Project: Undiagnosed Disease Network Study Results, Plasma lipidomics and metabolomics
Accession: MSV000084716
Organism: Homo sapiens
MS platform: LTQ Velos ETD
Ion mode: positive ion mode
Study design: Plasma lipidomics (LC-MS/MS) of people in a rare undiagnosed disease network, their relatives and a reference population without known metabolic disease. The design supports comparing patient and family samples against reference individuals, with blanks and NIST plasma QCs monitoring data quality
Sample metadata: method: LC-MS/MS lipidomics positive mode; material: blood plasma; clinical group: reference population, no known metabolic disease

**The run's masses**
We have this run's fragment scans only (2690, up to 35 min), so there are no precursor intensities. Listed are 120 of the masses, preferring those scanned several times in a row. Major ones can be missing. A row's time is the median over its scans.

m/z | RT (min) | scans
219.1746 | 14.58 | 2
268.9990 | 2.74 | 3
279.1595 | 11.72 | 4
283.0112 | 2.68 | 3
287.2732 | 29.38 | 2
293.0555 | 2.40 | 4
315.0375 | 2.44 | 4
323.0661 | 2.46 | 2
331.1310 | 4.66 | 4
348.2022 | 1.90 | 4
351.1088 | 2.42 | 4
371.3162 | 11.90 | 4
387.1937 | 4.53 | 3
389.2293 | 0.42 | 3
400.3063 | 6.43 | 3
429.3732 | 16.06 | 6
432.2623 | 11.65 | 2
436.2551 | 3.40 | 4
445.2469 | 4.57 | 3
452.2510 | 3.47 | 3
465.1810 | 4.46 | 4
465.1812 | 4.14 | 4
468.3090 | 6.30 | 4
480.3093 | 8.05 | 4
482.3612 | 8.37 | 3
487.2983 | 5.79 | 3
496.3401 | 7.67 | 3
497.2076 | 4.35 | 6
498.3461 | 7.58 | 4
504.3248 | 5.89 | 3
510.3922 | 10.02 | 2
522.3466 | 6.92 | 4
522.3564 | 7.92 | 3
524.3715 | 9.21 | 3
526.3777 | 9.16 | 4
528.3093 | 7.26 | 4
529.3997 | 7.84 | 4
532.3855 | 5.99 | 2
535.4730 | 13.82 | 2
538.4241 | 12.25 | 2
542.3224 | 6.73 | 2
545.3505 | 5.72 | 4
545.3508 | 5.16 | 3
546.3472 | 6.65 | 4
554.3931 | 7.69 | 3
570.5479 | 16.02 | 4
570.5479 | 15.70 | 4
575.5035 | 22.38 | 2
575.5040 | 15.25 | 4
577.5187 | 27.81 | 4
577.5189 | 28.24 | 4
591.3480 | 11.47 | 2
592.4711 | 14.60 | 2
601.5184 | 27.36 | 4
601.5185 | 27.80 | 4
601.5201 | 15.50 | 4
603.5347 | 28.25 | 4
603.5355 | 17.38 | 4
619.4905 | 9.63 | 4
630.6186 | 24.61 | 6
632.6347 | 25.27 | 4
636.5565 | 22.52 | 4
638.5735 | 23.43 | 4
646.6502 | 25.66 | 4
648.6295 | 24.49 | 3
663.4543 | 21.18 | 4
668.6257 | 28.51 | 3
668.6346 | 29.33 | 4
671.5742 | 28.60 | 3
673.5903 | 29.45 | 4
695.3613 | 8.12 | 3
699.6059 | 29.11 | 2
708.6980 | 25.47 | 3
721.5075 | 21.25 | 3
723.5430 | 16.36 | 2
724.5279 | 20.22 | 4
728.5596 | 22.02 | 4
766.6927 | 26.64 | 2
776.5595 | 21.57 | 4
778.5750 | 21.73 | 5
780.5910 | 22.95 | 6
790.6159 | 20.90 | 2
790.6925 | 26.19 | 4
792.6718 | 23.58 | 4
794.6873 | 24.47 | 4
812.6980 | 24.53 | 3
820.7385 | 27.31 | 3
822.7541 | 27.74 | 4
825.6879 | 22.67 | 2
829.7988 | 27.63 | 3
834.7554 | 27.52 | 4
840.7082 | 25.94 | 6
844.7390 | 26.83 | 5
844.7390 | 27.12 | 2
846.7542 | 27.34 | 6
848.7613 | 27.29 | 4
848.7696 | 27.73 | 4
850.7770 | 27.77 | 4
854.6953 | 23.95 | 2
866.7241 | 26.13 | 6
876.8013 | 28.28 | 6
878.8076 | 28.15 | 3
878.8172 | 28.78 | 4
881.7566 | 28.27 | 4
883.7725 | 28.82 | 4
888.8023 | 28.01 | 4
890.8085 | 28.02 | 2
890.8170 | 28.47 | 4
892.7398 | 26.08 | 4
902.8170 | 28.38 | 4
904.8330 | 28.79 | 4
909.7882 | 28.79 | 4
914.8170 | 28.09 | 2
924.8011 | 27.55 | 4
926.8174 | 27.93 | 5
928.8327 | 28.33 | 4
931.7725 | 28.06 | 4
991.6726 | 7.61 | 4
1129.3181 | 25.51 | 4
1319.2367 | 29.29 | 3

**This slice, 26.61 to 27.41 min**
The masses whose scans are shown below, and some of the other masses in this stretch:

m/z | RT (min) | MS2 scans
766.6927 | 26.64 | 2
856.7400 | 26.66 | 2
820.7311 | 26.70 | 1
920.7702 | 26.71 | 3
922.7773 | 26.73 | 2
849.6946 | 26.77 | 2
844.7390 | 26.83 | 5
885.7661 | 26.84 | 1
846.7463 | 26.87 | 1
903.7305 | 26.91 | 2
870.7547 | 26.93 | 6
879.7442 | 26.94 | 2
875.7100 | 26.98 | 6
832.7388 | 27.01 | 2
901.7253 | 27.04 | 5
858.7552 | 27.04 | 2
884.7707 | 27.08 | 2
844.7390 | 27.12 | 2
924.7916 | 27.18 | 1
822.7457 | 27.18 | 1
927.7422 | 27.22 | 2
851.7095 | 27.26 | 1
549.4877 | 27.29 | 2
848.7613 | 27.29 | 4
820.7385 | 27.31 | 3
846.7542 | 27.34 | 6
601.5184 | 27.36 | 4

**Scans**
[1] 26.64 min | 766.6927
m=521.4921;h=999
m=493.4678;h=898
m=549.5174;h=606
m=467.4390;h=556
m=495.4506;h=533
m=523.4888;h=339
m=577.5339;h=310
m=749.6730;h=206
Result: Ion formula probably C47H92NO6+.

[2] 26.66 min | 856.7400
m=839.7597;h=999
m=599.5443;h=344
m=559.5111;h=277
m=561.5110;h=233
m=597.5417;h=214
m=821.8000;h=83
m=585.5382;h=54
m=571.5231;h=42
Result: Ion formula probably C54H98NO6+.

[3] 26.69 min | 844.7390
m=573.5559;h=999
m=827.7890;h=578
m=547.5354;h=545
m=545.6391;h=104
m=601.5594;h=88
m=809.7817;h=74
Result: Ion formula probably C53H98NO6+. This scan alone may not settle the call.

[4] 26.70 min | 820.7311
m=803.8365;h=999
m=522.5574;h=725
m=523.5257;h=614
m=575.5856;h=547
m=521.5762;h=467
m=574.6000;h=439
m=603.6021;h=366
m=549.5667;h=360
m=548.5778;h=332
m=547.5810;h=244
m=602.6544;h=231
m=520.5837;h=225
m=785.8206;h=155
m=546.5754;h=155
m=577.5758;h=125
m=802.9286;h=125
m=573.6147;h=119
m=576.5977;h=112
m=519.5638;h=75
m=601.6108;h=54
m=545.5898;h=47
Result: Ion formula probably C51H96NO6+. What was isolated is the M+2 isotope of that ion.

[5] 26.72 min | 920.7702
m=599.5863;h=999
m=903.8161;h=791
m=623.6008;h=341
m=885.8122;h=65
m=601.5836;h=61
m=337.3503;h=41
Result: Ion formula probably C59H102NO6+. This scan alone may not settle the call.

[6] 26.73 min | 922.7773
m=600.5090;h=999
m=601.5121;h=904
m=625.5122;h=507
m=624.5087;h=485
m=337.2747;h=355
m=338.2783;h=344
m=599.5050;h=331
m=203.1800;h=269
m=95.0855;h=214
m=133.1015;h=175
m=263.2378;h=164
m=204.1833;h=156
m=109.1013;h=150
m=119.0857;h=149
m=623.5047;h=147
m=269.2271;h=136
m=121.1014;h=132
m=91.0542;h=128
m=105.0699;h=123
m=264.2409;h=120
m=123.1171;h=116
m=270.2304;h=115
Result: Ion formula probably C59H102NO6+. What was isolated is the M+2 isotope of that ion.

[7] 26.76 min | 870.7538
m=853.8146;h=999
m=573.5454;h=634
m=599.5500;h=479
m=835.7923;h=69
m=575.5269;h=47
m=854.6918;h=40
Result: The ion is C55H100NO6+. This scan alone may not settle the call.
Assigned peaks: m/z 573.5454 C35H73O5+ | m/z 575.5269 C34H71O6+

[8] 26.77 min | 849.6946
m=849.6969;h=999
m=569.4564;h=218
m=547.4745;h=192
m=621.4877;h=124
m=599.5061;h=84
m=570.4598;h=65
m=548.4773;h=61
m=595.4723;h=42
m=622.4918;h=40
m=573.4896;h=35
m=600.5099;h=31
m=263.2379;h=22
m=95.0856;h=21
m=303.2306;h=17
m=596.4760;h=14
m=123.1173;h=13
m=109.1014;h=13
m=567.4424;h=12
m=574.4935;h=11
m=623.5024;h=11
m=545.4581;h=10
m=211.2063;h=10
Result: Ion formula probably C53H94NaO6+.
Assigned peaks: m/z 95.0856 C7H11+ | m/z 109.1014 C8H13+ | m/z 123.1173 C9H15+ | m/z 211.2063 C14H27O+ | m/z 263.2379 C18H31O+ | m/z 303.2306 C18H32NaO2+ | m/z 545.4581 C35H61O4+ | m/z 547.4745 C35H63O4+ | m/z 567.4424 C37H59O4+ | m/z 573.4896 C37H65O4+ | m/z 599.5061 C39H67O4+ | m/z 621.4877 C39H66NaO4+ | m/z 849.6969 precursor

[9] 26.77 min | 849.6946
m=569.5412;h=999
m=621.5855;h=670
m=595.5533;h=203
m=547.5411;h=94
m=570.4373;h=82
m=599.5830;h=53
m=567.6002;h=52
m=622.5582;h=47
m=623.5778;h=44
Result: The ion is C53H94NaO6+. This scan alone may not settle the call.

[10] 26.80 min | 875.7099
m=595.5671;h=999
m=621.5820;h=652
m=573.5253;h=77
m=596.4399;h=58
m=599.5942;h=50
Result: Ion formula probably C55H96NaO6+.
Assigned peaks: m/z 595.5671 C38H75O4+

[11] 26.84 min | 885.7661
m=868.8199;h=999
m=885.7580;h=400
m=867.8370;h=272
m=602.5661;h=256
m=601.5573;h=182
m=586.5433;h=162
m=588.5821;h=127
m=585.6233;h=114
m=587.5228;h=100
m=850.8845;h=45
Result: Ion formula probably C55H101N2O6+. This ion alone may not settle the call. Some main peaks are unassigned, so the spectrum may be mixed.

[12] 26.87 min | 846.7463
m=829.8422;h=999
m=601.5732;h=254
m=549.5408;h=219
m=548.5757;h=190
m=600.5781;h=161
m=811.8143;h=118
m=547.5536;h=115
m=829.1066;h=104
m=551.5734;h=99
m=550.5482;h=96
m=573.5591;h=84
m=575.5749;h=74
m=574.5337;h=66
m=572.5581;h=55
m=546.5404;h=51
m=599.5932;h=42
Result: The ion is C53H98NO6+. What was isolated is the M+2 isotope of that ion.

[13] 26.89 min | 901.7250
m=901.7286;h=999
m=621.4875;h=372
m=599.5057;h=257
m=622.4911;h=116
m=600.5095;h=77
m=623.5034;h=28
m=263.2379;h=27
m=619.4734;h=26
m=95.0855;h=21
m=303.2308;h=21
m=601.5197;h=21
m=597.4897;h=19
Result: Ion formula probably C57H98NaO6+.
Assigned peaks: m/z 95.0855 C7H11+ | m/z 263.2379 C18H31O+ | m/z 303.2308 C18H32NaO2+ | m/z 597.4897 C39H65O4+ | m/z 599.5057 C39H67O4+ | m/z 901.7286 precursor

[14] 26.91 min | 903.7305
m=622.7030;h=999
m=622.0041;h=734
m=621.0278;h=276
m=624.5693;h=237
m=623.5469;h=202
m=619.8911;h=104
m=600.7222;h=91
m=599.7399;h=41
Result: Ion formula probably C57H98NaO6+. What was isolated is the M+2 isotope of that ion.

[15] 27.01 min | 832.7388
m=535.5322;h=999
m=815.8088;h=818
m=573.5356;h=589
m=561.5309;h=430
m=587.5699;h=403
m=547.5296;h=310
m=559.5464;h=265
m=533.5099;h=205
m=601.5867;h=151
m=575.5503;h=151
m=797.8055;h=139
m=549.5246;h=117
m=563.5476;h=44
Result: Ion formula probably C52H98NO6+. This scan alone may not settle the call.

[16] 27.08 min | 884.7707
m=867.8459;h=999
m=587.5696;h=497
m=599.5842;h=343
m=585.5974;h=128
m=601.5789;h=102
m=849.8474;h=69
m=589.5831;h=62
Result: Ion formula probably C56H102NO6+. Some main peaks are unassigned, so the spectrum may be mixed.

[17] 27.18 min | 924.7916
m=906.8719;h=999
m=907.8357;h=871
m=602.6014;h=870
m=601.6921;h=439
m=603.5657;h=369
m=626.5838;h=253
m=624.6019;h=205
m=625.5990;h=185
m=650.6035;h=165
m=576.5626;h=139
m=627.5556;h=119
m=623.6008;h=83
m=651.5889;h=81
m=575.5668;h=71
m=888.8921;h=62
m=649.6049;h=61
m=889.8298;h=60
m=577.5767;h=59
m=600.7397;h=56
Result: The ion is C59H104NO6+. What was isolated is the M+2 isotope of that ion.

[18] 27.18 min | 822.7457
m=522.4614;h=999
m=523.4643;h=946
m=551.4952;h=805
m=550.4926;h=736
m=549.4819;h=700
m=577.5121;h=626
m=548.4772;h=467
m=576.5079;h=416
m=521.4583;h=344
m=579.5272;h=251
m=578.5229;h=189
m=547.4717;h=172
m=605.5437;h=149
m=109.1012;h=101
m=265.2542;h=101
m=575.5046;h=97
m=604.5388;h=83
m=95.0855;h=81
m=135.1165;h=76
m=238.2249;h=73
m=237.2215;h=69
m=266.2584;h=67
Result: Ion formula probably C51H98NO6+. What was isolated is the M+2 isotope of that ion.

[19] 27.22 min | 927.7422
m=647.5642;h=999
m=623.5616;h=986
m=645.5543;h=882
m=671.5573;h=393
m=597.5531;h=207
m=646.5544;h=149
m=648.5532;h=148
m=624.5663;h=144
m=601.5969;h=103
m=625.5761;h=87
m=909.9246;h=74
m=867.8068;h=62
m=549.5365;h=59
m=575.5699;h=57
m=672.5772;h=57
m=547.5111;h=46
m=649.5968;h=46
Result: Ion C59H100NaO6+, likely [M+Na]+ of C59H100O6; structure open. Class: Glycerolipids. This scan alone may not settle the call.
Assigned peaks: m/z 547.5111 C36H67O3+ | m/z 625.5761 C39H77O5+ | m/z 647.5642 C41H75O5+ | m/z 671.5573 C41H76NaO5+

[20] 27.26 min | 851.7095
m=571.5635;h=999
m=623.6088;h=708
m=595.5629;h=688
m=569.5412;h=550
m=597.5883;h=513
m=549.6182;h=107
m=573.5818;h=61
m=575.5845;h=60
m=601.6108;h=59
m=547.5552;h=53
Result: The ion is C53H96NaO6+. This scan alone may not settle the call.

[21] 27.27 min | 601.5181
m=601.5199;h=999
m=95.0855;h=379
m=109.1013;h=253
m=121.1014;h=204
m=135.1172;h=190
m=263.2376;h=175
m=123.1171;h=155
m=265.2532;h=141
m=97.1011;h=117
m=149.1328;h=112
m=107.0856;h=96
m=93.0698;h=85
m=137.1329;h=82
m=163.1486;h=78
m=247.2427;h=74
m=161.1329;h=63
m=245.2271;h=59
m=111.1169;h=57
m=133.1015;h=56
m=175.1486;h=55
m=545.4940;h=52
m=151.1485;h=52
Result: Ion C39H69O4+, likely [M+H-H2O]+ of C39H70O5; structure open.
Assigned peaks: m/z 93.0698 C7H9+ | m/z 95.0855 C7H11+ | m/z 97.1011 C7H13+ | m/z 107.0856 C8H11+ | m/z 109.1013 C8H13+ | m/z 111.1169 C8H15+ | m/z 121.1014 C9H13+ | m/z 123.1171 C9H15+ | m/z 133.1015 C10H13+ | m/z 135.1172 C10H15+ | m/z 137.1329 C10H17+ | m/z 149.1328 C11H17+ | m/z 151.1485 C11H19+ | m/z 161.1329 C12H17+ | m/z 163.1486 C12H19+ | m/z 175.1486 C13H19+ | m/z 245.2271 C18H29+ | m/z 247.2427 C18H31+ | m/z 263.2376 C18H31O+ | m/z 265.2532 C18H33O+ | m/z 545.4940 C36H65O3+ | m/z 601.5199 precursor

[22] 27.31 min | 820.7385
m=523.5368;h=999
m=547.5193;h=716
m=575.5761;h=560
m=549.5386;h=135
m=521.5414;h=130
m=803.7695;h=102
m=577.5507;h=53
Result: Ion formula probably C51H98NO6+. This scan alone may not settle the call.

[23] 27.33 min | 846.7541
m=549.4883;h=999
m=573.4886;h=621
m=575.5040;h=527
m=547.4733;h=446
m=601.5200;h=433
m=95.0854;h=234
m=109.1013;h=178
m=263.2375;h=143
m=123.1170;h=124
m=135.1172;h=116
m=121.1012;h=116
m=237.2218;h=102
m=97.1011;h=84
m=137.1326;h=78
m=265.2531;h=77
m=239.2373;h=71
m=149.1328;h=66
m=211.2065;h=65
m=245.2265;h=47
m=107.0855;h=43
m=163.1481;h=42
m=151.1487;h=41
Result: triacylglycerol; TG 50:3; C53H96O6; [M+NH4]+.
Assigned peaks: m/z 95.0854 C7H11+ | m/z 97.1011 C7H13+ | m/z 107.0855 C8H11+ | m/z 109.1013 C8H13+ | m/z 121.1012 C9H13+ | m/z 123.1170 C9H15+ | m/z 135.1172 C10H15+ | m/z 137.1326 C10H17+ | m/z 149.1328 C11H17+ | m/z 151.1487 C11H19+ | m/z 163.1481 C12H19+ | m/z 211.2065 C14H27O+ | m/z 237.2218 C16H29O+ | m/z 239.2373 C16H31O+ | m/z 245.2265 C18H29+ | m/z 263.2375 C18H31O+ | m/z 265.2531 C18H33O+ | m/z 547.4733 C35H63O4+ | m/z 549.4883 C35H65O4+ | m/z 573.4886 C37H65O4+ | m/z 575.5040 C37H67O4+ | m/z 601.5200 C39H69O4+

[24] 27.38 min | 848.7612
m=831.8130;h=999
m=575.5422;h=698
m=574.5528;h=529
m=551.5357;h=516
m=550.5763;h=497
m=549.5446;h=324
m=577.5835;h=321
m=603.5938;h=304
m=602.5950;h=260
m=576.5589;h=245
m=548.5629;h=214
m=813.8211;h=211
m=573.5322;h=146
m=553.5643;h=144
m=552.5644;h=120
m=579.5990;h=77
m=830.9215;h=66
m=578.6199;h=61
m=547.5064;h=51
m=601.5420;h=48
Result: Ion formula probably C53H100NO6+. What was isolated is the M+2 isotope of that ion.

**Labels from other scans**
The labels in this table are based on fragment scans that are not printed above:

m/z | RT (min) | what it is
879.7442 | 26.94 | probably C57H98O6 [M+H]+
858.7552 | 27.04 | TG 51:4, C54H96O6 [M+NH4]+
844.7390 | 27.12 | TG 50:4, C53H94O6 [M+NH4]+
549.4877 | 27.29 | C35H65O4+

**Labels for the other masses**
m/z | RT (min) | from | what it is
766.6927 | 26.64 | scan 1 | tentatively C47H92NO6+
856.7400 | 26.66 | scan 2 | tentatively C54H98NO6+
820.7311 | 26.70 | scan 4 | perhaps an isotope peak of C51H96NO6+
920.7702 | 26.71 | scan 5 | tentatively C59H102NO6+
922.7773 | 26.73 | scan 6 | perhaps an isotope peak of C59H102NO6+
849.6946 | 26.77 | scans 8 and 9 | tentatively C53H94NaO6+
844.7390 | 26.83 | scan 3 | tentatively C53H98NO6+
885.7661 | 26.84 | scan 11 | tentatively C55H101N2O6+ (the spectrum may be mixed)
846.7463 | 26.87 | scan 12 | perhaps an isotope peak of C53H98NO6+
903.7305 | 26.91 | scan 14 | perhaps an isotope peak of C57H98NaO6+
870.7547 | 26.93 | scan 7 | probably C55H100NO6+
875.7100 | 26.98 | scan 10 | tentatively C55H96NaO6+
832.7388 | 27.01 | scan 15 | tentatively C52H98NO6+
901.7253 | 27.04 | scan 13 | tentatively C57H98NaO6+
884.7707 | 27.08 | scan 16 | tentatively C56H102NO6+ (the spectrum may be mixed)
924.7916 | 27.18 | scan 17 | perhaps an isotope peak of C59H104NO6+
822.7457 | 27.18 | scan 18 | perhaps an isotope peak of C51H98NO6+
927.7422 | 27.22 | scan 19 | probably C59H100O6 [M+Na]+
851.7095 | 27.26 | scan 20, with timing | probably [M+Na]+ of the molecule that gives 846.7542 (TG 50:3)
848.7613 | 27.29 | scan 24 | perhaps an isotope peak of C53H100NO6+
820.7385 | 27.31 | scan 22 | tentatively C51H98NO6+
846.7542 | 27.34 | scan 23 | TG 50:3, C53H96O6 [M+NH4]+
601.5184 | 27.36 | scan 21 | probably C39H70O5 [M+H-H2O]+

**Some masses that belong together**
- At 27.34 min, 2 masses probably come from one molecule, TG 50:3 (C53H96O6): 846.7542 [M+NH4]+ and 851.7095 [M+Na]+.